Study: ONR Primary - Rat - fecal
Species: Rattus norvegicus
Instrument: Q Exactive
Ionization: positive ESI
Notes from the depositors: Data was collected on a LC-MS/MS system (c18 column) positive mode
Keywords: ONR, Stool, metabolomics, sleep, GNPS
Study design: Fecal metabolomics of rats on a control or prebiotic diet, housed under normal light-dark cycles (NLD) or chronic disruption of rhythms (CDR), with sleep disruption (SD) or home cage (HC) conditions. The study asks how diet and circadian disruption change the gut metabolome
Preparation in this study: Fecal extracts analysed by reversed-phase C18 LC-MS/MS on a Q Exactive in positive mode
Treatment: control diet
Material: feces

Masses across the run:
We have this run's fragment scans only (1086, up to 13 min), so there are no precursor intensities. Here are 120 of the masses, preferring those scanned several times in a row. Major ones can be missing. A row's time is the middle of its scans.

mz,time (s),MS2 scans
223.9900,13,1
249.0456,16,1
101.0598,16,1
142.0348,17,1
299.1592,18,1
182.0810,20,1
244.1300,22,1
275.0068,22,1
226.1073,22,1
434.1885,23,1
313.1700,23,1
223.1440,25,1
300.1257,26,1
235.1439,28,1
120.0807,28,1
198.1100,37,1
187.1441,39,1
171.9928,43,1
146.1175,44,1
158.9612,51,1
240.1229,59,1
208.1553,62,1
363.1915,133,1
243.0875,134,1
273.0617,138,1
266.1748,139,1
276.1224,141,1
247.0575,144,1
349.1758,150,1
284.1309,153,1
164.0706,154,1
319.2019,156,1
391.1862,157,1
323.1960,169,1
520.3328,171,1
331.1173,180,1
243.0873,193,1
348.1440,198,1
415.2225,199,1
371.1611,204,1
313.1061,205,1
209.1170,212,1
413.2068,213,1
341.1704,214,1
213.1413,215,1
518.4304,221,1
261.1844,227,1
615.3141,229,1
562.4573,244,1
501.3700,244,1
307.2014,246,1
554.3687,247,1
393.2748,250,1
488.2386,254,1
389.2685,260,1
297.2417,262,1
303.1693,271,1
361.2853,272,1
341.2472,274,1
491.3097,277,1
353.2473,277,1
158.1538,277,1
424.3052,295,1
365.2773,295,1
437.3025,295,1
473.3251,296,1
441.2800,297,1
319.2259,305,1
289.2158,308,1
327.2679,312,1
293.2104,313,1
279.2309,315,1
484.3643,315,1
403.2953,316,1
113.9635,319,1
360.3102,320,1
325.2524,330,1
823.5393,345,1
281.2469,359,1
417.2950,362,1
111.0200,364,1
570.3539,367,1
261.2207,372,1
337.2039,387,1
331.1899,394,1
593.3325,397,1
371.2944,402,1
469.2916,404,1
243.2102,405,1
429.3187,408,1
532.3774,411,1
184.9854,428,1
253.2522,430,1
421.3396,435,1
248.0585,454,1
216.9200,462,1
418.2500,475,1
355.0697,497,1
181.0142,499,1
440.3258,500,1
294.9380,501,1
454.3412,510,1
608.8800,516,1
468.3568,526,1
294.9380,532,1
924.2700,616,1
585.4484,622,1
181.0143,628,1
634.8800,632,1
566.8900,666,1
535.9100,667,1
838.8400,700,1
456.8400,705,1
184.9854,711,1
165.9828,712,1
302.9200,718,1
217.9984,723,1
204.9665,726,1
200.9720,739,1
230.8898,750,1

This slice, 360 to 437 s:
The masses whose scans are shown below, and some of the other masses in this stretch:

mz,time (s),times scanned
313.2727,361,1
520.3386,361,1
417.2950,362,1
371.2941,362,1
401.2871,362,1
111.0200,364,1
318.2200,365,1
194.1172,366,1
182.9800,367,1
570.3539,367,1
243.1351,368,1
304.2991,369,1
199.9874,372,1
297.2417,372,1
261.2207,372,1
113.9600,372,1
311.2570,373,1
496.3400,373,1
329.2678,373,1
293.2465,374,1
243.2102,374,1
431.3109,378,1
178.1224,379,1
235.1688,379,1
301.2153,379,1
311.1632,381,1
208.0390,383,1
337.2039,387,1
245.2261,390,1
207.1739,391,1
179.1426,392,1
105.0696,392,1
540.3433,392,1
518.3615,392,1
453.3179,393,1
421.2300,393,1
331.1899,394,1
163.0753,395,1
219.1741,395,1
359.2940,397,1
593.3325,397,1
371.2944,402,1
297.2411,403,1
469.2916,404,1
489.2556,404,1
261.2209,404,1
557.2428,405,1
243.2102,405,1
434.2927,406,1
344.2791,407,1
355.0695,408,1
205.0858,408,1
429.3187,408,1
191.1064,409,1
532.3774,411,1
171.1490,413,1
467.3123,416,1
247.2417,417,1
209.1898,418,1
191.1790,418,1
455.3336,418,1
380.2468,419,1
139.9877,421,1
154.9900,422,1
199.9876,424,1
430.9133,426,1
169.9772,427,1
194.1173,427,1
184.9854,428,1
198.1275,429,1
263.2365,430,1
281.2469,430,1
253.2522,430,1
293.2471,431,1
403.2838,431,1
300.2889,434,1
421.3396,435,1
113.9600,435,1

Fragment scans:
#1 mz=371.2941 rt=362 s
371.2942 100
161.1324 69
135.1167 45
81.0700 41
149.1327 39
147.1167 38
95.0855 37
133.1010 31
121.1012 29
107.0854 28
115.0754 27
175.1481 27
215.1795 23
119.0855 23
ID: Likely Methyl Deoxycholate, COC(=O)CCC(C)C1CCC2C3CCC4CC(O)CCC4(C)C3CC(O)C12C or a close isomer (C25H42O4, [M+H-2H2O]+). Estimated probability 0.84. Likely class: Steroids and steroid derivatives.
Peaks:
  81.0700 C6H9+
  95.0855 C7H11+
  107.0854 C8H11+
  115.0754 C6H11O2+
  119.0855 C9H11+
  121.1012 C9H13+
  133.1010 C10H13+
  135.1167 C10H15+
  147.1167 C11H15+
  149.1327 C11H17+
  161.1324 C12H17+
  175.1481 C13H19+
  215.1795 C16H23+
  371.2942 precursor
Structure candidates, most likely first:
  Methyl Deoxycholate, COC(=O)CCC(C)C1CCC2C3CCC4CC(O)CCC4(C)C3CC(O)C12C as [M+H-2H2O]+: 27%
  COC(=O)CCC(C)C1CCC2C3C(O)CC4CC(O)CCC4(C)C3CCC12C as [M+H-2H2O]+: 6%
  COC(=O)CCC(C)C1CCC2C3CCC4C=CCCC4(C)C3CC(O)C12C as [M+H-H2O]+: 5%
  COC(=O)CCC(C)C1CCC2C3CCC4CC(O)CCC4(C)C3C(O)CC12C as [M+H-2H2O]+: 5%
  CC(CCC(=O)O)C1(C)CCC2C3C(O)CC4CC(O)CCC4(C)C3CCC21C as [M+H-2H2O]+: 3%
  something else: 54%

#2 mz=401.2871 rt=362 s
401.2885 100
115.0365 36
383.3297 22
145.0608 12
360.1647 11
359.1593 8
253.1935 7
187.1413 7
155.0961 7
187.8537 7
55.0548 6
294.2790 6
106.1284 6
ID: Ion formula probably C20H42NaO6+. A better scan would help confirm this.

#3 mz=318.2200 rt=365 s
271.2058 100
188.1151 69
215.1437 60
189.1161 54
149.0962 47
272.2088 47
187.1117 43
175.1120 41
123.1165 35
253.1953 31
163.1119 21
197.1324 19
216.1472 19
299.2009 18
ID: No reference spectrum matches. No formula scored well. Fragments with one fitting formula: 123.1165 C9H15+.

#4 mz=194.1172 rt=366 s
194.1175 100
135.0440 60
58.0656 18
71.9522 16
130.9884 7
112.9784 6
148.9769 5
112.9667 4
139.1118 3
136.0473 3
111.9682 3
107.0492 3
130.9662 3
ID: C11H16NO2+; most likely C11H16NO2 as [M]+. No structure assigned. Estimated probability 0.80.
Peaks:
  58.0656 C3H8N+
  107.0492 C7H7O+ loss of C4H9NO
  135.0440 C8H7O2+ loss of C3H9N
  139.1118 C9H15O+ loss of C2HNO
  194.1175 precursor
Structure candidates for C11H16NO2 [M]+, most likely first:
  (4-carboxyphenyl)methyl-trimethylazanium, C[N+](C)(C)Cc1ccc(C(=O)O)cc1: 48%
  (3-carboxyphenyl)methyl-trimethylazanium, C[N+](C)(C)Cc1cccc(C(=O)O)c1: 3%
  something else: 49%

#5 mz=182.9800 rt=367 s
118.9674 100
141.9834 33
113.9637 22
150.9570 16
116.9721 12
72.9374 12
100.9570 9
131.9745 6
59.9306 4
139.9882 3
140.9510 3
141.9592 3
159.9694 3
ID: Reads as inorganic or metal-containing ion. Estimated probability 0.80.

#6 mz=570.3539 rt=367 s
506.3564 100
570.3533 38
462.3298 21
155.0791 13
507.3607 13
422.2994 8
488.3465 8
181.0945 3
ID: Ion formula C30H53NO7P+; adduct and structure open. A better scan would help confirm this.

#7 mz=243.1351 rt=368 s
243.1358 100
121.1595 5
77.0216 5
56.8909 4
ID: Ion formula C14H20NaO2+; adduct and structure open. Another ion of the same compound would help confirm this.

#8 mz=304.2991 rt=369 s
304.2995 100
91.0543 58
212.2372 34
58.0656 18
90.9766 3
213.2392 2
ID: Likely Benzododecinium, CCCCCCCCCCCC[N+](C)(C)Cc1ccccc1 or a close isomer (C21H38N, [M]+). Estimated probability 0.82. Likely class: Benzene and substituted derivatives.
Peaks:
  58.0656 C3H8N+
  91.0543 C7H7+
  212.2372 C14H30N+ loss of C7H8
  304.2995 precursor

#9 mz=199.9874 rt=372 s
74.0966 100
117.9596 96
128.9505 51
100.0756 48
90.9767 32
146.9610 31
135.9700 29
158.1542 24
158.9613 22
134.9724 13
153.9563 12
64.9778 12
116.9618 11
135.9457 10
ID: Reads as inorganic or metal-containing ion. Estimated probability 0.80.

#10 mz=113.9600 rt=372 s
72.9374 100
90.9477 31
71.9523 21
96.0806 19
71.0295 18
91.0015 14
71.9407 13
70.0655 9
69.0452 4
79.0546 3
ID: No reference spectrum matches. No formula scored well.

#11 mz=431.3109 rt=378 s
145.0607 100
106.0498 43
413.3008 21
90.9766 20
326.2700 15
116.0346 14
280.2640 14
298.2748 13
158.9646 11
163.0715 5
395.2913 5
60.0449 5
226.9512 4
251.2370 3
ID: C22H43N2O6+; most likely C22H42N2O6 as [M+H]+. No structure assigned. Estimated probability 0.99. Likely class: Carboxylic acids and derivatives.
Peaks:
  60.0449 C2H6NO+
  106.0498 C3H8NO3+
  116.0346 C4H6NO3+
  145.0607 C5H9N2O3+
  163.0715 C5H11N2O4+
  280.2640 C18H34NO+
  298.2748 C18H36NO2+
  326.2700 C19H36NO3+
  395.2913 C22H39N2O4+ loss of 2 H2O
  413.3008 C22H41N2O5+ loss of H2O

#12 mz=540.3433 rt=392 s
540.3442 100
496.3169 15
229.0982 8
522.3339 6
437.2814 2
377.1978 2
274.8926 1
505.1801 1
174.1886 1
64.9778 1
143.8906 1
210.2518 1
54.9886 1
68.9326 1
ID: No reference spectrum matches. Candidate ion formulas, none certain: C29H51NO6P+, score 0.82; C31H46N3O5+, score 0.16. The first would be C29H50NO6P as [M+H]+. Assuming C29H51NO6P+: fragment formulas: 522.3339 C29H49NO5P+, 496.3169 C27H47NO5P+, 437.2814 C25H42O4P+, 229.0982 C11H18O3P+. Precursor loses H2O to 522.3339.

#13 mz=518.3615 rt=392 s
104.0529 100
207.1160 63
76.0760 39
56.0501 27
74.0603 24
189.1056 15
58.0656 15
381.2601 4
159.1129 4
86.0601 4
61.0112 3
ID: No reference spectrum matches. No formula scored well. Fragments with one fitting formula: 76.0760 C3H10NO+, 74.0603 C3H8NO+, 58.0656 C3H8N+, 56.0501 C3H6N+.

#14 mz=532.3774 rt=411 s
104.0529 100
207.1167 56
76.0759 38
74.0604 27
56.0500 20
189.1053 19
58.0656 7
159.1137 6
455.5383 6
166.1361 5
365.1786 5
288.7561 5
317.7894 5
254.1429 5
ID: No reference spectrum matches. No formula scored well. Fragments with one fitting formula: 76.0759 C3H10NO+, 74.0604 C3H8NO+, 58.0656 C3H8N+, 56.0500 C3H6N+.

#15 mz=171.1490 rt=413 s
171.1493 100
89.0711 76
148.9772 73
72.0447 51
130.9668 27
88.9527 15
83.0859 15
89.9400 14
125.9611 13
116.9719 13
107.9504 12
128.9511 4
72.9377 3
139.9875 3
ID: [M+H]+ of C9H18N2O; best candidate, uncertain: 3-Cyclohexyl-1,1-dimethylurea, CN(C)C(=O)NC1CCCCC1.

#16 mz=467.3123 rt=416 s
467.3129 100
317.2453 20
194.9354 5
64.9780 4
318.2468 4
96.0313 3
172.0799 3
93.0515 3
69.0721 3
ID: Ion formula probably C23H48O7P+. A better scan would help confirm this.

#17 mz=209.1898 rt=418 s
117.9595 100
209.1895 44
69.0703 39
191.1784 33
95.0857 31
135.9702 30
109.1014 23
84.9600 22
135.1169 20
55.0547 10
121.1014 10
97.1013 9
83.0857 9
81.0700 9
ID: Ion formula C14H25O+; adduct and structure open.

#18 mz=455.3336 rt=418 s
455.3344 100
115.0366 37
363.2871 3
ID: C24H48NaO6+; most likely C24H48O6 as [M+Na]+. No structure assigned. Estimated probability 1.00.
Peaks:
  115.0366 C3H8NaO3+
  363.2871 C21H40NaO3+ loss of C3H8O3
  455.3344 precursor

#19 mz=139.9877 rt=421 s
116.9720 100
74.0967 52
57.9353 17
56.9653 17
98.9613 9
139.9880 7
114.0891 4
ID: Reads as inorganic or metal-containing ion. A better scan would help confirm this. Estimated probability 0.78.

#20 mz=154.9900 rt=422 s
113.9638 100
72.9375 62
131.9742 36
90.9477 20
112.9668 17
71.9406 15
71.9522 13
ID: Reads as inorganic or metal-containing ion. Estimated probability 0.80.

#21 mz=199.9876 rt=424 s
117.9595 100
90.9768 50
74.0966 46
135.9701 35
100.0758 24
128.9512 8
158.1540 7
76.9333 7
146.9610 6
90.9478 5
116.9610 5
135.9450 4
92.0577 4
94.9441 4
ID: Reads as inorganic or metal-containing ion. Estimated probability 0.80.

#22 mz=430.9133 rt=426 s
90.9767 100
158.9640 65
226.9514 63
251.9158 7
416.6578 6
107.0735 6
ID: Reads as salt cluster ion. Estimated probability 0.84.

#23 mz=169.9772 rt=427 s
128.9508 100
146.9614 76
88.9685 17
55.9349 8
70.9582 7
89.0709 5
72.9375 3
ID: Reads as inorganic or metal-containing ion. Estimated probability 0.80.

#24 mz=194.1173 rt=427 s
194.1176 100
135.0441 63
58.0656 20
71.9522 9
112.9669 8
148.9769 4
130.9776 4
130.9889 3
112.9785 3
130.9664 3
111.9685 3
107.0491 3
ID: C11H16NO2+; most likely C11H16NO2 as [M]+. No structure assigned. Estimated probability 0.74.
Peaks:
  58.0656 C3H8N+
  107.0491 C7H7O+ loss of C4H9NO
  135.0441 C8H7O2+ loss of C3H9N
  194.1176 precursor
Structure candidates for C11H16NO2 [M]+, most likely first:
  (4-carboxyphenyl)methyl-trimethylazanium, C[N+](C)(C)Cc1ccc(C(=O)O)cc1: 53%
  something else: 47%

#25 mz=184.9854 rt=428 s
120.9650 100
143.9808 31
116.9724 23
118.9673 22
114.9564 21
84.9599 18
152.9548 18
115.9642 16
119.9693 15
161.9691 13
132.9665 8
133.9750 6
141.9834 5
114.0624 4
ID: Reads as inorganic or metal-containing ion. Estimated probability 0.80.

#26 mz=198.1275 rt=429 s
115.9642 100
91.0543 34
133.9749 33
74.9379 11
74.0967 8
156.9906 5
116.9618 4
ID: Ion formula C14H16N+; adduct and structure open. Much of the strong signal is not assigned to this ion.

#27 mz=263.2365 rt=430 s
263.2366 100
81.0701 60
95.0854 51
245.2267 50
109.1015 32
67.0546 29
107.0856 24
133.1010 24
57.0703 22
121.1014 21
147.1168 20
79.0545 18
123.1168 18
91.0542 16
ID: Ion formula C18H31O+; adduct and structure open. Estimated probability 1.00. Likely class: Fatty Acyls.
Peaks:
  57.0703 C4H9+
  67.0546 C5H7+
  79.0545 C6H7+
  81.0701 C6H9+
  91.0542 C7H7+
  95.0854 C7H11+
  107.0856 C8H11+
  109.1015 C8H13+
  121.1014 C9H13+
  123.1168 C9H15+
  133.1010 C10H13+
  147.1168 C11H15+
  245.2267 C18H29+ loss of H2O
  263.2366 precursor

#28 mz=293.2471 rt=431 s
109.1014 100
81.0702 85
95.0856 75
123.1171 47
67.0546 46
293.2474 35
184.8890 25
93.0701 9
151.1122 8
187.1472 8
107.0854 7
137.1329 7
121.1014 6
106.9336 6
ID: Ion formula C19H33O2+; adduct and structure open. Estimated probability 1.00. Likely class: Fatty Acyls.
Peaks:
  67.0546 C5H7+
  81.0702 C6H9+
  93.0701 C7H9+
  95.0856 C7H11+
  107.0854 C8H11+
  109.1014 C8H13+
  121.1014 C9H13+
  123.1171 C9H15+
  137.1329 C10H17+
  151.1122 C10H15O+
  293.2474 precursor

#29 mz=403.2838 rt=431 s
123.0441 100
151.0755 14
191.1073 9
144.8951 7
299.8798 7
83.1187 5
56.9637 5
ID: Ion formula probably C25H39O4+. Estimated probability 0.75.
Peaks:
  123.0441 C7H7O2+
  151.0755 C9H11O2+
  191.1073 C12H15O2+

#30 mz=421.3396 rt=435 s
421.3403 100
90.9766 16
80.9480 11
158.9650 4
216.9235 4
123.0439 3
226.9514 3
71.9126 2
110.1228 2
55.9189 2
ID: Ion formula probably C23H46N2NaO3+. Another ion of the same compound would help confirm this.

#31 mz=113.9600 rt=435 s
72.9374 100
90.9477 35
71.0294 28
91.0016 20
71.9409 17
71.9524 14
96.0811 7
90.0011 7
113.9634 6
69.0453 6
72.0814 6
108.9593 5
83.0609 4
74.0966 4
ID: Reads as inorganic or metal-containing ion. A better scan would help confirm this. Estimated probability 0.76.

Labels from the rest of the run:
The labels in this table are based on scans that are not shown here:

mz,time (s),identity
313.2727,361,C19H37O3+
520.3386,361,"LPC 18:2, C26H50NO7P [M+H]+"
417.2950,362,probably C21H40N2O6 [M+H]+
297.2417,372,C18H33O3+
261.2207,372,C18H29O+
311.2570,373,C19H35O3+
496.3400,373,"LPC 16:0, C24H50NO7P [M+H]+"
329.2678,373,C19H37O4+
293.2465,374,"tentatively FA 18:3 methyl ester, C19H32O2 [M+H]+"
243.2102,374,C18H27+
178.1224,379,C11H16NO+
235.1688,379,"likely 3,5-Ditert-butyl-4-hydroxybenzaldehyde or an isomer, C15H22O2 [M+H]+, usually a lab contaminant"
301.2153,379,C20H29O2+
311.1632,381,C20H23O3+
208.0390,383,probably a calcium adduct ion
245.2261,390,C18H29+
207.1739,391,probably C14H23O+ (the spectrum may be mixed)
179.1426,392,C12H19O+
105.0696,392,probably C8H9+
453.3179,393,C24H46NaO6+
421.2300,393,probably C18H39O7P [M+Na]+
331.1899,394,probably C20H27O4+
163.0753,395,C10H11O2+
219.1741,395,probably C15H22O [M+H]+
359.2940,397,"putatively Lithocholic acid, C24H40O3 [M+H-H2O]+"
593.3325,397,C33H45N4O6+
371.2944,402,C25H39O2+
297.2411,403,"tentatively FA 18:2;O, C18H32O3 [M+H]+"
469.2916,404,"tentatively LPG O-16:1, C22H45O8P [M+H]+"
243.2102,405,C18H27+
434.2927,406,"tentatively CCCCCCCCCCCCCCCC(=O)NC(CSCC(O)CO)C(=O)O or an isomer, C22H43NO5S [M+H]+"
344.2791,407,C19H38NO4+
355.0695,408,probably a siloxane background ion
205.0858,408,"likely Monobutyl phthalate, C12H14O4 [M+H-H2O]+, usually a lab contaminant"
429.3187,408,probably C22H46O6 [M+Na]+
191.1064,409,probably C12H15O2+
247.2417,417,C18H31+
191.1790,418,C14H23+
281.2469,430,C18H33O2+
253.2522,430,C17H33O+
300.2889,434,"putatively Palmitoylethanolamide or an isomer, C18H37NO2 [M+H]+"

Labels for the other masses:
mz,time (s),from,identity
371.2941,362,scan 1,"likely Methyl Deoxycholate or an isomer, C25H42O4 [M+H-2H2O]+"
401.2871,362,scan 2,tentatively C20H42NaO6+
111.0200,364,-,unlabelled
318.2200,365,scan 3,unlabelled
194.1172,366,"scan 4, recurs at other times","probably C11H16NO2 [M]+ (perhaps background, or a peak's tail)"
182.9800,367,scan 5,probably an inorganic or metal-containing ion
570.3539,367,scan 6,probably C30H53NO7P+
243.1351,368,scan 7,probably C14H20NaO2+
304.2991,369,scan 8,"likely Benzododecinium or an isomer, C21H38N [M]+, usually a lab contaminant"
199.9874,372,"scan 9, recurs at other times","probably an inorganic or metal-containing ion (perhaps background, or a peak's tail)"
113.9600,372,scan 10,unlabelled
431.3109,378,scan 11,probably C22H42N2O6 [M+H]+
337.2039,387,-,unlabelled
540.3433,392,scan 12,unlabelled
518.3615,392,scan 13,unlabelled
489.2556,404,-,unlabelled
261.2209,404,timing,probably [M+H-2H2O]+ of the molecule that gives 297.2411 (tentatively FA 18:2;O)
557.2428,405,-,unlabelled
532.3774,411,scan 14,unlabelled
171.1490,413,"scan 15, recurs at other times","tentatively 3-Cyclohexyl-1,1-dimethylurea, C9H18N2O [M+H]+ (perhaps background, or a peak's tail)"
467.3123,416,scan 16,tentatively C23H48O7P+
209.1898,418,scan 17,probably C14H25O+
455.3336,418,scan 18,probably C24H48O6 [M+Na]+
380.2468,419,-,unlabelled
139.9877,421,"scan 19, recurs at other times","probably an inorganic or metal-containing ion (perhaps background, or a peak's tail)"
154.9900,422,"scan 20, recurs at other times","probably an inorganic or metal-containing ion (perhaps background, or a peak's tail)"
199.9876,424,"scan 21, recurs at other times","probably an inorganic or metal-containing ion (perhaps background, or a peak's tail)"
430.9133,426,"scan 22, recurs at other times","probably a salt cluster ion (perhaps background, or a peak's tail)"
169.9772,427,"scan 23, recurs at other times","probably an inorganic or metal-containing ion (perhaps background, or a peak's tail)"
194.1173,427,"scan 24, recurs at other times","probably C11H16NO2 [M]+ (perhaps background, or a peak's tail)"
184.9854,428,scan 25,probably an inorganic or metal-containing ion
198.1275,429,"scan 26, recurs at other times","probably C14H16N+ (the spectrum may be mixed) (perhaps background, or a peak's tail)"
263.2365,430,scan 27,C18H31O+
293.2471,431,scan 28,C19H33O2+
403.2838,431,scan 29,tentatively C25H39O4+
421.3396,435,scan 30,tentatively C23H46N2NaO3+
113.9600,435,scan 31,probably an inorganic or metal-containing ion

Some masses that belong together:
- At 403 s, 2 masses probably come from one molecule, tentatively FA 18:2;O (C18H32O3): 297.2411 [M+H]+ and 261.2209 [M+H-2H2O]+.